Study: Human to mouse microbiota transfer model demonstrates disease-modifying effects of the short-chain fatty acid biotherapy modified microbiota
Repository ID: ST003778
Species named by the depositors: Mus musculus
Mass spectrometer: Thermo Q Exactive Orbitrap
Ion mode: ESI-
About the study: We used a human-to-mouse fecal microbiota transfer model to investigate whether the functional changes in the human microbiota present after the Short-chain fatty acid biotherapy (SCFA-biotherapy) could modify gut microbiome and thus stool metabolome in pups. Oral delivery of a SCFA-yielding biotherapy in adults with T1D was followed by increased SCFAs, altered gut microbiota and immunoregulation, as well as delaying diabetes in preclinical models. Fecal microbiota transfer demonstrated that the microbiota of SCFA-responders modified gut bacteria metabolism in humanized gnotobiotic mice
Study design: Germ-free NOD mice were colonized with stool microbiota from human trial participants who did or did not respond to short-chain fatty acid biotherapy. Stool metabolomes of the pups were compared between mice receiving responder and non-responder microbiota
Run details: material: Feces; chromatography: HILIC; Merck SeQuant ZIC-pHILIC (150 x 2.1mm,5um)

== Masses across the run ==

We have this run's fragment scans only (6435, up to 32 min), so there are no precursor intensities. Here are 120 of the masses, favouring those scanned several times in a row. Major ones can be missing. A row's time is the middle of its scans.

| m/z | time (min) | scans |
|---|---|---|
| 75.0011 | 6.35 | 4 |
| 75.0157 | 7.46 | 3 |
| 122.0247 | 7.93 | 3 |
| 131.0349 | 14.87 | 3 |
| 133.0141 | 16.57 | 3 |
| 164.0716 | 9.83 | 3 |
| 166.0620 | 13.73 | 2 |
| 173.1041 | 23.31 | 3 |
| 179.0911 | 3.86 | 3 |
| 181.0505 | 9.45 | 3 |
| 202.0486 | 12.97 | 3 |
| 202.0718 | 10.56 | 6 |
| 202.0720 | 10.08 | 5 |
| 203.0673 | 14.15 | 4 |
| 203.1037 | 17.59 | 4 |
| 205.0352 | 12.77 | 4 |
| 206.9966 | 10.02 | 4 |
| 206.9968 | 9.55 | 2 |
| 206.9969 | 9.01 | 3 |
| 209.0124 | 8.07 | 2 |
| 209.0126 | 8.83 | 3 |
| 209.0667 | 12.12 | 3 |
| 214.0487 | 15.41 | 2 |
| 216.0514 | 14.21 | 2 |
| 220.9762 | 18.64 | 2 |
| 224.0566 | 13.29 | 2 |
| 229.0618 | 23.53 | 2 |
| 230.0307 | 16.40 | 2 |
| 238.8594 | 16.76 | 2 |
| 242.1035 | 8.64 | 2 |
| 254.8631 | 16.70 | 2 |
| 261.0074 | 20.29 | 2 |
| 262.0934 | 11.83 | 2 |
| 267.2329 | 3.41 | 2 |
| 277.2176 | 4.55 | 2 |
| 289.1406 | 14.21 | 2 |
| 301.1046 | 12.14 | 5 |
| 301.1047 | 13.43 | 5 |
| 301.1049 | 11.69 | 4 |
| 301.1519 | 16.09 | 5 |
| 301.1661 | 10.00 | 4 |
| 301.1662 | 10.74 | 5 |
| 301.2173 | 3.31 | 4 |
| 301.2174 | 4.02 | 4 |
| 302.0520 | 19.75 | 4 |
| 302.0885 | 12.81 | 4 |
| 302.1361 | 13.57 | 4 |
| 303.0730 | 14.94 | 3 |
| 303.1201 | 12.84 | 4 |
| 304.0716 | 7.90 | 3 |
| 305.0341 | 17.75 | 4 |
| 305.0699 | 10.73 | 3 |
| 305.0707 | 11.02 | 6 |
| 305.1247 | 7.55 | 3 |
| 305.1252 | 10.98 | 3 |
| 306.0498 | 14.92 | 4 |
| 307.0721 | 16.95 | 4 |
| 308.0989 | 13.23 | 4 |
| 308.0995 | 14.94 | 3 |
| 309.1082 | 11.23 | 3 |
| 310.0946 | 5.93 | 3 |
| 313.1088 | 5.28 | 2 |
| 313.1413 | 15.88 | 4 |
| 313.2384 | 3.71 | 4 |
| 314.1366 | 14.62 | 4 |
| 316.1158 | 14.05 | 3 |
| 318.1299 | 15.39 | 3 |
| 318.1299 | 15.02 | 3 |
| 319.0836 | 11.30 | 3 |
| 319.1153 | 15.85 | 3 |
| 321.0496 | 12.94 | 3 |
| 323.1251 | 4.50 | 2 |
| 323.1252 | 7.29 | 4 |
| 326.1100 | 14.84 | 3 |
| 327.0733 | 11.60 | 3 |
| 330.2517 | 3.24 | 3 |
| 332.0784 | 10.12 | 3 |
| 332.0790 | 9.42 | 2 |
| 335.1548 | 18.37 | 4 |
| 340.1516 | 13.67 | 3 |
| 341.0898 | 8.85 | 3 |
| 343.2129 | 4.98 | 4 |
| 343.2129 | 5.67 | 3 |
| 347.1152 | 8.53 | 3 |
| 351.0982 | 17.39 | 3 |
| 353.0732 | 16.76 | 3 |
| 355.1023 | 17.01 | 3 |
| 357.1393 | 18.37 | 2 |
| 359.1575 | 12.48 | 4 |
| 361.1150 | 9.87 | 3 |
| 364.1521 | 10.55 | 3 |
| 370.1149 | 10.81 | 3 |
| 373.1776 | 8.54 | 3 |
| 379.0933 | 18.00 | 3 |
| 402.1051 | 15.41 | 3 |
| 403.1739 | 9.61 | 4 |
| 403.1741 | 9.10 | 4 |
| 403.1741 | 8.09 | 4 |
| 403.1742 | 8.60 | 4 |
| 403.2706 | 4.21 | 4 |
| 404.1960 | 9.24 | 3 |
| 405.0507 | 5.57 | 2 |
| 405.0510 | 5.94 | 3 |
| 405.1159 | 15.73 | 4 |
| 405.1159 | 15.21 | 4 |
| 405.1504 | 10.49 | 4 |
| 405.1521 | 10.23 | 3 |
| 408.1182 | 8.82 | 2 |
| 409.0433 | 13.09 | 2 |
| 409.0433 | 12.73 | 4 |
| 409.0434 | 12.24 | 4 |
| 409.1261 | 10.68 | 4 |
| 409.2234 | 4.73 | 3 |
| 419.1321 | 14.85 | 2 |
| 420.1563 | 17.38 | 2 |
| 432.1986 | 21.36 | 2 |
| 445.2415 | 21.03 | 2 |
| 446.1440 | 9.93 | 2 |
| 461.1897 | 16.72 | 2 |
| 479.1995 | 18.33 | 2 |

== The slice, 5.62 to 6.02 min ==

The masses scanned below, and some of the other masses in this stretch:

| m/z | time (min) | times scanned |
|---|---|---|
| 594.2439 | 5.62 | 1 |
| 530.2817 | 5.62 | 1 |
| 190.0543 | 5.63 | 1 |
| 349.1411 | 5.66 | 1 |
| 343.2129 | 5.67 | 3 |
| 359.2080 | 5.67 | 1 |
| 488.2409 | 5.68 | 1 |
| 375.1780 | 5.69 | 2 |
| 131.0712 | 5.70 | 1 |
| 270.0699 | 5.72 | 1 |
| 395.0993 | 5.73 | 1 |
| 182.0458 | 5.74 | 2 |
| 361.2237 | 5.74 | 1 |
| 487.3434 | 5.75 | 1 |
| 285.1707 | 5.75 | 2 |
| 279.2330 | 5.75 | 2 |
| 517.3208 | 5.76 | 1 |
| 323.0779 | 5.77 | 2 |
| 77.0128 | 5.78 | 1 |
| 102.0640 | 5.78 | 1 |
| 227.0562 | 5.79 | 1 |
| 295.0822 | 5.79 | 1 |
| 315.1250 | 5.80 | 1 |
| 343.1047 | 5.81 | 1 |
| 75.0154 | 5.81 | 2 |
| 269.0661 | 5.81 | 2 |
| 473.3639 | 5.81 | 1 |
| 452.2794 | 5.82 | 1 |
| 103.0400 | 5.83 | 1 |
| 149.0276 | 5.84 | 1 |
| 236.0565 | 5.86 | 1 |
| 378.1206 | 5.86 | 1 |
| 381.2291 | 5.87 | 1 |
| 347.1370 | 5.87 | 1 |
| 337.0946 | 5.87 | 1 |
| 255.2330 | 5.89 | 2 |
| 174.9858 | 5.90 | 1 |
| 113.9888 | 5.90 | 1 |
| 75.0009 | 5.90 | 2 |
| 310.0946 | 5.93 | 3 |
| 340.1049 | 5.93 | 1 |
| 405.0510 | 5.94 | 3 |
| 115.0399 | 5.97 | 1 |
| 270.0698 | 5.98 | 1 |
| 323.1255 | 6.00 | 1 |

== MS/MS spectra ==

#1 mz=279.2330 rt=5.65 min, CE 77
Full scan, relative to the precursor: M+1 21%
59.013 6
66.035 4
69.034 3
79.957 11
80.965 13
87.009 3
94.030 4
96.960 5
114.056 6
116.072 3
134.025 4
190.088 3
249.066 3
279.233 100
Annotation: Composition C18H31O2-; not identified further. Possibly formed in the source.

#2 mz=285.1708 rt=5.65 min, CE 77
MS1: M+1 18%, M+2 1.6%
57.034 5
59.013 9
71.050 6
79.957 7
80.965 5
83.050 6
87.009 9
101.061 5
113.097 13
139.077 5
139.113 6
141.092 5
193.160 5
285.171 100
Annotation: C15H25O5-; most likely C15H26O5 as [M-H]-. No structure assigned.
Peaks: m/z 57.034 C3H5O-; m/z 59.013 C2H3O2-; m/z 71.050 C4H7O-; m/z 83.050 C5H7O-; m/z 87.009 C3H3O3-; m/z 101.061 C5H9O2-; m/z 113.097 C7H13O-; m/z 139.077 C8H11O2-; m/z 139.113 C9H15O-; m/z 141.092 C8H13O2-; m/z 193.160 C13H21O- (C2H4O4 lost); m/z 285.171 C15H25O5- precursor

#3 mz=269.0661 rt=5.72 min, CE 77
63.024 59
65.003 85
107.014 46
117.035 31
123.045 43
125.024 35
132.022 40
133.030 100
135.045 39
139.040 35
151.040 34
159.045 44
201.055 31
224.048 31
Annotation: Best ion formula, uncertain: C12H13O7-. The spectrum may be mixed.
Peaks: m/z 63.024 C5H3-; m/z 65.003 C4HO-; m/z 117.035 C8H5O-; m/z 123.045 C7H7O2-; m/z 125.024 C6H5O3-; m/z 133.030 C8H5O2-; m/z 135.045 C8H7O2-; m/z 139.040 C7H7O3-; m/z 151.040 C8H7O3-; m/z 159.045 C10H7O2-

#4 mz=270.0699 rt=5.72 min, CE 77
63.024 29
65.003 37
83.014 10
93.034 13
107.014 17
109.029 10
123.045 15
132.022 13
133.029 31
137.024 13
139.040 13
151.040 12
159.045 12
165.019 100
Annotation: By mass alone: 83.014 C4H3O2-, 63.024 C5H3-. The spectrum may be mixed.

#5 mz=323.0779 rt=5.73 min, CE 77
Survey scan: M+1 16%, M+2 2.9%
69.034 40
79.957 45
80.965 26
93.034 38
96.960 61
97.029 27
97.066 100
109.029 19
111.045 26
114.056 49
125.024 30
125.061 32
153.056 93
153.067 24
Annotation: By mass alone: 153.067 C7H9N2O2-, 153.056 C8H9O3-, 125.061 C7H9O2-, 125.024 C6H5O3-, 114.056 C5H8NO2-, 111.045 C6H7O2-, 109.029 C6H5O2-, 97.066 C6H9O-, 97.029 C5H5O2-, 93.034 C6H5O-, 69.034 C4H5O-.

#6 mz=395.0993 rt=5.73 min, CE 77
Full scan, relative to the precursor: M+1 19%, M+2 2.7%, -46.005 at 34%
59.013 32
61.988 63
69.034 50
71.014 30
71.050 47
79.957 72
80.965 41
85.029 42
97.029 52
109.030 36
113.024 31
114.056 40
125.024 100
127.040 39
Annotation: By mass alone: 127.040 C6H7O3-, 125.024 C6H5O3-, 114.056 C5H8NO2-, 113.024 C5H5O3-, 109.030 C6H5O2-, 97.029 C5H5O2-, 85.029 C4H5O2-, 71.050 C4H7O-, 71.014 C3H3O2-, 69.034 C4H5O-, 59.013 C2H3O2-.

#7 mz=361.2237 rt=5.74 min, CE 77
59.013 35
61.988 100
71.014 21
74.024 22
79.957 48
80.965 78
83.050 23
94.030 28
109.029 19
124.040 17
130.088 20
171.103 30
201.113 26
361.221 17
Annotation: Best ion formula, uncertain: C18H33O7-. This ion alone may not settle the call. Much of the strong signal is not assigned to this ion. The spectrum may be mixed.

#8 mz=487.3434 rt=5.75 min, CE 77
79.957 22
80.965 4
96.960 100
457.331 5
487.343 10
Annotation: Best ion formula, uncertain: C30H47O5-. Much of the strong signal is not assigned to this ion. The spectrum may be mixed.

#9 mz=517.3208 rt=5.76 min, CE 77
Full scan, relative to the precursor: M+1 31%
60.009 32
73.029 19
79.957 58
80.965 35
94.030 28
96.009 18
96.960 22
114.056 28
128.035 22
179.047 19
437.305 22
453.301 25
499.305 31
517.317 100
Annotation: By mass alone: 128.035 C5H6NO3-, 114.056 C5H8NO2-, 96.009 C4H2NO2-, 94.030 C5H4NO-, 73.029 C3H5O2-.

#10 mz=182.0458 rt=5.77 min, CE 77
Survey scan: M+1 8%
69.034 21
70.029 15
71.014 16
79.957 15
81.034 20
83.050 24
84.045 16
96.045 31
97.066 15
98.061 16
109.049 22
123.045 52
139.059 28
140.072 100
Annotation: Best ion formula, uncertain: C8H8NO4-.
Peaks: m/z 69.034 C4H5O-; m/z 70.029 C3H4NO-; m/z 71.014 C3H3O2-; m/z 81.034 C5H5O-; m/z 83.050 C5H7O- (C3HNO3 lost); m/z 84.045 C4H6NO- (C4H2O3 lost); m/z 96.045 C5H6NO- (C3H2O3 lost); m/z 98.061 C5H8NO- (C3O3 lost); m/z 123.045 C7H7O2- (CHNO2 lost)

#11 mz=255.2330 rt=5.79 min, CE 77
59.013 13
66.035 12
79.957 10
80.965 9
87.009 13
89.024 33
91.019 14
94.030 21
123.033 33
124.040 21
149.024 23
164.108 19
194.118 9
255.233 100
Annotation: Best ion formula, uncertain: C16H31O2-. Possibly formed in the source. The spectrum may be mixed.

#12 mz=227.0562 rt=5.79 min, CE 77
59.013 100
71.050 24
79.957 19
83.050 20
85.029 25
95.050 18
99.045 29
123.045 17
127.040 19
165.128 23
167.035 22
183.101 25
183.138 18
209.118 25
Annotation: Composition C10H11O6-; not identified further.
Peaks: m/z 59.013 C2H3O2-; m/z 71.050 C4H7O-; m/z 83.050 C5H7O-; m/z 85.029 C4H5O2-; m/z 95.050 C6H7O-; m/z 99.045 C5H7O2-; m/z 123.045 C7H7O2-; m/z 127.040 C6H7O3-; m/z 167.035 C8H7O4- (C2H4O2 lost)

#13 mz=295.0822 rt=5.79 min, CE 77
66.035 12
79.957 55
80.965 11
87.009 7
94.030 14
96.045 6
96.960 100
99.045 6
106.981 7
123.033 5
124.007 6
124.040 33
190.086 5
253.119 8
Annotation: By mass alone: 124.040 C6H6NO2-, 99.045 C5H7O2-, 96.045 C5H6NO-, 94.030 C5H4NO-, 87.009 C3H3O3-, 66.035 C4H4N-. The spectrum may be mixed.

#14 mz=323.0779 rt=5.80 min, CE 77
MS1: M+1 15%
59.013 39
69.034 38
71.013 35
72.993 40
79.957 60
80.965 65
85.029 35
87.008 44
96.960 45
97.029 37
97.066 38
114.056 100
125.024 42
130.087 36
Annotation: By mass alone: 130.087 C6H12NO2-, 125.024 C6H5O3-, 114.056 C5H8NO2-, 97.066 C6H9O-, 97.029 C5H5O2-, 87.008 C3H3O3-, 85.029 C4H5O2-, 72.993 C2HO3-, 71.013 C3H3O2-, 69.034 C4H5O-, 59.013 C2H3O2-.

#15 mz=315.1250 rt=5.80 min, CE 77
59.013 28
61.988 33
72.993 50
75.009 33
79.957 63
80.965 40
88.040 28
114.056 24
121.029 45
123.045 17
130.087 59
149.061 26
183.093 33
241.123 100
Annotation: Mass differences fit C2H2O3 to 241.123. By mass alone: 123.045 C7H7O2-, 114.056 C5H8NO2-, 88.040 C3H6NO2-, 75.009 C2H3O3-, 72.993 C2HO3-, 59.013 C2H3O2-. The spectrum may be mixed.

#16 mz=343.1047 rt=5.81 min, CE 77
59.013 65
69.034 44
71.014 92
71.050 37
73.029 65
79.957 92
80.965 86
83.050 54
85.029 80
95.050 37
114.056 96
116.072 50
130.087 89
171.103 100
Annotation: By mass alone: 171.103 C9H15O3-, 130.087 C6H12NO2-, 116.072 C5H10NO2-, 114.056 C5H8NO2-, 95.050 C6H7O-, 85.029 C4H5O2-, 83.050 C5H7O-, 73.029 C3H5O2-, 71.050 C4H7O-, 71.014 C3H3O2-, 69.034 C4H5O-, 59.013 C2H3O2-. The spectrum may be mixed.

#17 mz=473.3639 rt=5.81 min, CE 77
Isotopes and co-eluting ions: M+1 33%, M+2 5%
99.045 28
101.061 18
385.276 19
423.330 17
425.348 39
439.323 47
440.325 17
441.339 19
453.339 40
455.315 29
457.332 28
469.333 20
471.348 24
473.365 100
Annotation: Composition C30H49O4-; not identified further.

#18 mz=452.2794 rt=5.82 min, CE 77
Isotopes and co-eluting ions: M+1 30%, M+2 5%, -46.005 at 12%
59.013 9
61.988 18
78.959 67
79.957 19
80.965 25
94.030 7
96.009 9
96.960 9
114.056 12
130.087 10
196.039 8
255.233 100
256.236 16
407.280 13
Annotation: [M-H]- of LPE 16:0, C21H44NO7P (rule-based lipid annotation).
Peaks: m/z 59.013 C2H3O2-; m/z 78.959 O3P-; m/z 94.030 C5H4NO-; m/z 96.009 C4H2NO2-; m/z 114.056 C5H8NO2-; m/z 130.087 C6H12NO2-; m/z 255.233 C16H31O2-

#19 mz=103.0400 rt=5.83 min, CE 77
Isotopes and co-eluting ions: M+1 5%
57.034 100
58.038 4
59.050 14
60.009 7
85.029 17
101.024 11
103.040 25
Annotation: Composition C4H7O3-; not identified further.
Peaks: m/z 57.034 C3H5O- (CH2O2 lost); m/z 59.050 C3H7O- (CO2 lost); m/z 85.029 C4H5O2- (H2O lost); m/z 103.040 C4H7O3- precursor

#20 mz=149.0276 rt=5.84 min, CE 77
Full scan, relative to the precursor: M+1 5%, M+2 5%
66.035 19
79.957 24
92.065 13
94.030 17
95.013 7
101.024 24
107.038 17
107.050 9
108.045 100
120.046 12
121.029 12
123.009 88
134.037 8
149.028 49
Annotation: C5H9O3S-; most likely C5H10O3S as [M-H]-. No structure assigned. Much of the strong signal is not assigned to this ion.

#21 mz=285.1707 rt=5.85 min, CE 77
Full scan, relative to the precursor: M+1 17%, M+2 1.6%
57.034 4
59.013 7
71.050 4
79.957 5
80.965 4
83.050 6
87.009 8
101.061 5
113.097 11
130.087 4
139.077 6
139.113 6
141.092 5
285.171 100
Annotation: C15H25O5-; most likely C15H26O5 as [M-H]-. No structure assigned.
Peaks: m/z 57.034 C3H5O-; m/z 59.013 C2H3O2-; m/z 71.050 C4H7O-; m/z 83.050 C5H7O-; m/z 87.009 C3H3O3-; m/z 101.061 C5H9O2-; m/z 113.097 C7H13O-; m/z 139.077 C8H11O2-; m/z 139.113 C9H15O-; m/z 141.092 C8H13O2-; m/z 285.171 C15H25O5- precursor

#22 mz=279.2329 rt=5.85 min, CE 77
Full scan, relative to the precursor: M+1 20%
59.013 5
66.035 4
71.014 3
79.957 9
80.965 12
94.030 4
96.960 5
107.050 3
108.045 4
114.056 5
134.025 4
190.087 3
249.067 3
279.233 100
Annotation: Composition C18H31O2-; not identified further.

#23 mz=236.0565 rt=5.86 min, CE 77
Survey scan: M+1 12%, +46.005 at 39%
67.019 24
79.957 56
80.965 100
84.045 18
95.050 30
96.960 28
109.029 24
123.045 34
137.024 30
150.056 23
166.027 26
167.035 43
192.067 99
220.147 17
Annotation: Best ion formula, uncertain: C11H10NO5-.
Peaks: m/z 67.019 C4H3O-; m/z 84.045 C4H6NO-; m/z 95.050 C6H7O-; m/z 109.029 C6H5O2-; m/z 123.045 C7H7O2-; m/z 137.024 C7H5O3- (C4H5NO2 lost); m/z 150.056 C8H8NO2- (C3H2O3 lost); m/z 166.027 C8H6O4-•; m/z 167.035 C8H7O4- (C3H3NO lost); m/z 192.067 C10H10NO3- (CO2 lost)
Structure candidates for C11H11NO5 [M-H]-, most likely first: O=C(CN1C(=O)CCC1C(=O)O)c1ccco1, p=14%; 5-acetamido-2-acetyloxybenzoic acid, CC(=O)Nc1ccc(OC(C)=O)c(C(=O)O)c1, p=5%; not listed, p=81%

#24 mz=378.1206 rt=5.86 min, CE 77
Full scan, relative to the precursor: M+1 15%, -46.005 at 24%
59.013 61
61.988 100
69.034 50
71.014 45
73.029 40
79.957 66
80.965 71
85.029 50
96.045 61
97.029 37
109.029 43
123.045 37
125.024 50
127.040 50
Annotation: By mass alone: 127.040 C6H7O3-, 125.024 C6H5O3-, 123.045 C7H7O2-, 109.029 C6H5O2-, 97.029 C5H5O2-, 96.045 C5H6NO-, 85.029 C4H5O2-, 73.029 C3H5O2-, 71.014 C3H3O2-, 69.034 C4H5O-, 59.013 C2H3O2-.

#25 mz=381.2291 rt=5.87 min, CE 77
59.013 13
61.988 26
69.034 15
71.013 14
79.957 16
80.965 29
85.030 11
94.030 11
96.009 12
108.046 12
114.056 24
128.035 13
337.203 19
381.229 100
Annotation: By mass alone: 128.035 C5H6NO3-, 114.056 C5H8NO2-, 108.046 C6H6NO-, 96.009 C4H2NO2-, 94.030 C5H4NO-, 85.030 C4H5O2-, 71.013 C3H3O2-, 69.034 C4H5O-, 59.013 C2H3O2-. The spectrum may be mixed.

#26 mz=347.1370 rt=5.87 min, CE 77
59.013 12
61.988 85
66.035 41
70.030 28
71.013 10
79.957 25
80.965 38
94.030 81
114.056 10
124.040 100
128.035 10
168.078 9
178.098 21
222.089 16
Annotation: By mass alone: 168.078 C7H10N3O2-, 128.035 C5H6NO3-, 124.040 C6H6NO2-, 114.056 C5H8NO2-, 94.030 C5H4NO-, 71.013 C3H3O2-, 70.030 C3H4NO-, 66.035 C4H4N-, 59.013 C2H3O2-. The spectrum may be mixed.

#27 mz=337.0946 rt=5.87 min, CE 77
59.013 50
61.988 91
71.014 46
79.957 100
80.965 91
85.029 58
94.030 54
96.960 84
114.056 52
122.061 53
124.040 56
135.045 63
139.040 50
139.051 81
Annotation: By mass alone: 139.051 C6H7N2O2-, 139.040 C7H7O3-, 124.040 C6H6NO2-, 122.061 C7H8NO-, 114.056 C5H8NO2-, 94.030 C5H4NO-, 85.029 C4H5O2-, 71.014 C3H3O2-, 59.013 C2H3O2-. The spectrum may be mixed.

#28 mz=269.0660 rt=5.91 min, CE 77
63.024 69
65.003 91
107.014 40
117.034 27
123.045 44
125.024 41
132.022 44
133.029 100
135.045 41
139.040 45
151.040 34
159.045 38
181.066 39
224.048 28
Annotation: Best ion formula, uncertain: C12H13O7-. The spectrum may be mixed.
Peaks: m/z 63.024 C5H3-; m/z 65.003 C4HO-; m/z 117.034 C8H5O-; m/z 123.045 C7H7O2-; m/z 125.024 C6H5O3-; m/z 133.029 C8H5O2-; m/z 135.045 C8H7O2-; m/z 139.040 C7H7O3-; m/z 151.040 C8H7O3-; m/z 159.045 C10H7O2-

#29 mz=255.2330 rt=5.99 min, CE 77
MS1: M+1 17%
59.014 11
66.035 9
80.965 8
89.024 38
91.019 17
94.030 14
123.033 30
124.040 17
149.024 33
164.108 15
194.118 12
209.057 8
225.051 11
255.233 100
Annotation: Best ion formula, uncertain: C16H31O2-.

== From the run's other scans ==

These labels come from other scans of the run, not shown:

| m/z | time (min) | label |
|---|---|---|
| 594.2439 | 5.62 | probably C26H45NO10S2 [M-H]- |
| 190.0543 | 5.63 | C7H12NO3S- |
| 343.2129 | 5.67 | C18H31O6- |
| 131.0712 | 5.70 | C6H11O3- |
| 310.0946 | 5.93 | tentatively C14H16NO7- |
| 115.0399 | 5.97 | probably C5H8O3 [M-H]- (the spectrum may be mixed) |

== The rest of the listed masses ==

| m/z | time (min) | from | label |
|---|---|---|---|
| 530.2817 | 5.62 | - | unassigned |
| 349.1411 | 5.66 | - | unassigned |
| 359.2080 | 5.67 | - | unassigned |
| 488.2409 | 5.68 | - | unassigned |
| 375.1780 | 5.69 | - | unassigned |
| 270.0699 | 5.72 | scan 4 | unassigned |
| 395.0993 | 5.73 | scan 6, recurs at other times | unassigned (perhaps background, or a peak's tail) |
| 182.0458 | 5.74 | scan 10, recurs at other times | tentatively C8H8NO4- (perhaps background, or a peak's tail) |
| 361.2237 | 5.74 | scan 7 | tentatively C18H33O7- (the spectrum may be mixed) |
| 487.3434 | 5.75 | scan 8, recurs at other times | tentatively C30H47O5- (the spectrum may be mixed) (perhaps background, or a peak's tail) |
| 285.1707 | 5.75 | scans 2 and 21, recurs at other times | probably C15H26O5 [M-H]- (perhaps background, or a peak's tail) |
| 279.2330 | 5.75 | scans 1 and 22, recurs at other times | probably C18H31O2- (perhaps background, or a peak's tail) |
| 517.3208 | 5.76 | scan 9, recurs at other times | unassigned (perhaps background, or a peak's tail) |
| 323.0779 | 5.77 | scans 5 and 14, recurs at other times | unassigned (perhaps background, or a peak's tail) |
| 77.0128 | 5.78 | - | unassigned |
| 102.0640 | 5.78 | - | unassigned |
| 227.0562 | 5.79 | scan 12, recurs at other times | C10H11O6- (perhaps background, or a peak's tail) |
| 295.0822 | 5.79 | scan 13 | unassigned |
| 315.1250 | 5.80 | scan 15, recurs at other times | unassigned (perhaps background, or a peak's tail) |
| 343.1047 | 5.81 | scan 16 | unassigned |
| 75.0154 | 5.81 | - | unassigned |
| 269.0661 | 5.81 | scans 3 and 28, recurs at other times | tentatively C12H13O7- (the spectrum may be mixed) (perhaps background, or a peak's tail) |
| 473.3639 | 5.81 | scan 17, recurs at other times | probably C30H49O4- (perhaps background, or a peak's tail) |
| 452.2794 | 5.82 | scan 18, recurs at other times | LPE 16:0, C21H44NO7P [M-H]- (perhaps background, or a peak's tail) |
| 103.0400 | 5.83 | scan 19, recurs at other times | C4H7O3- (perhaps background, or a peak's tail) |
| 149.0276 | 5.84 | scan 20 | probably C5H10O3S [M-H]- (the spectrum may be mixed) |
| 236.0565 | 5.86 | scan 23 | tentatively C11H10NO5- |
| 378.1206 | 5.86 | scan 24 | unassigned |
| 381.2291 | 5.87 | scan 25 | unassigned |
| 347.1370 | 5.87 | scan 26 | unassigned |
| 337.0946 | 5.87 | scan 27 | unassigned |
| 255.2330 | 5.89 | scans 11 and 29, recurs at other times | tentatively C16H31O2- (the spectrum may be mixed) (perhaps background, or a peak's tail) |
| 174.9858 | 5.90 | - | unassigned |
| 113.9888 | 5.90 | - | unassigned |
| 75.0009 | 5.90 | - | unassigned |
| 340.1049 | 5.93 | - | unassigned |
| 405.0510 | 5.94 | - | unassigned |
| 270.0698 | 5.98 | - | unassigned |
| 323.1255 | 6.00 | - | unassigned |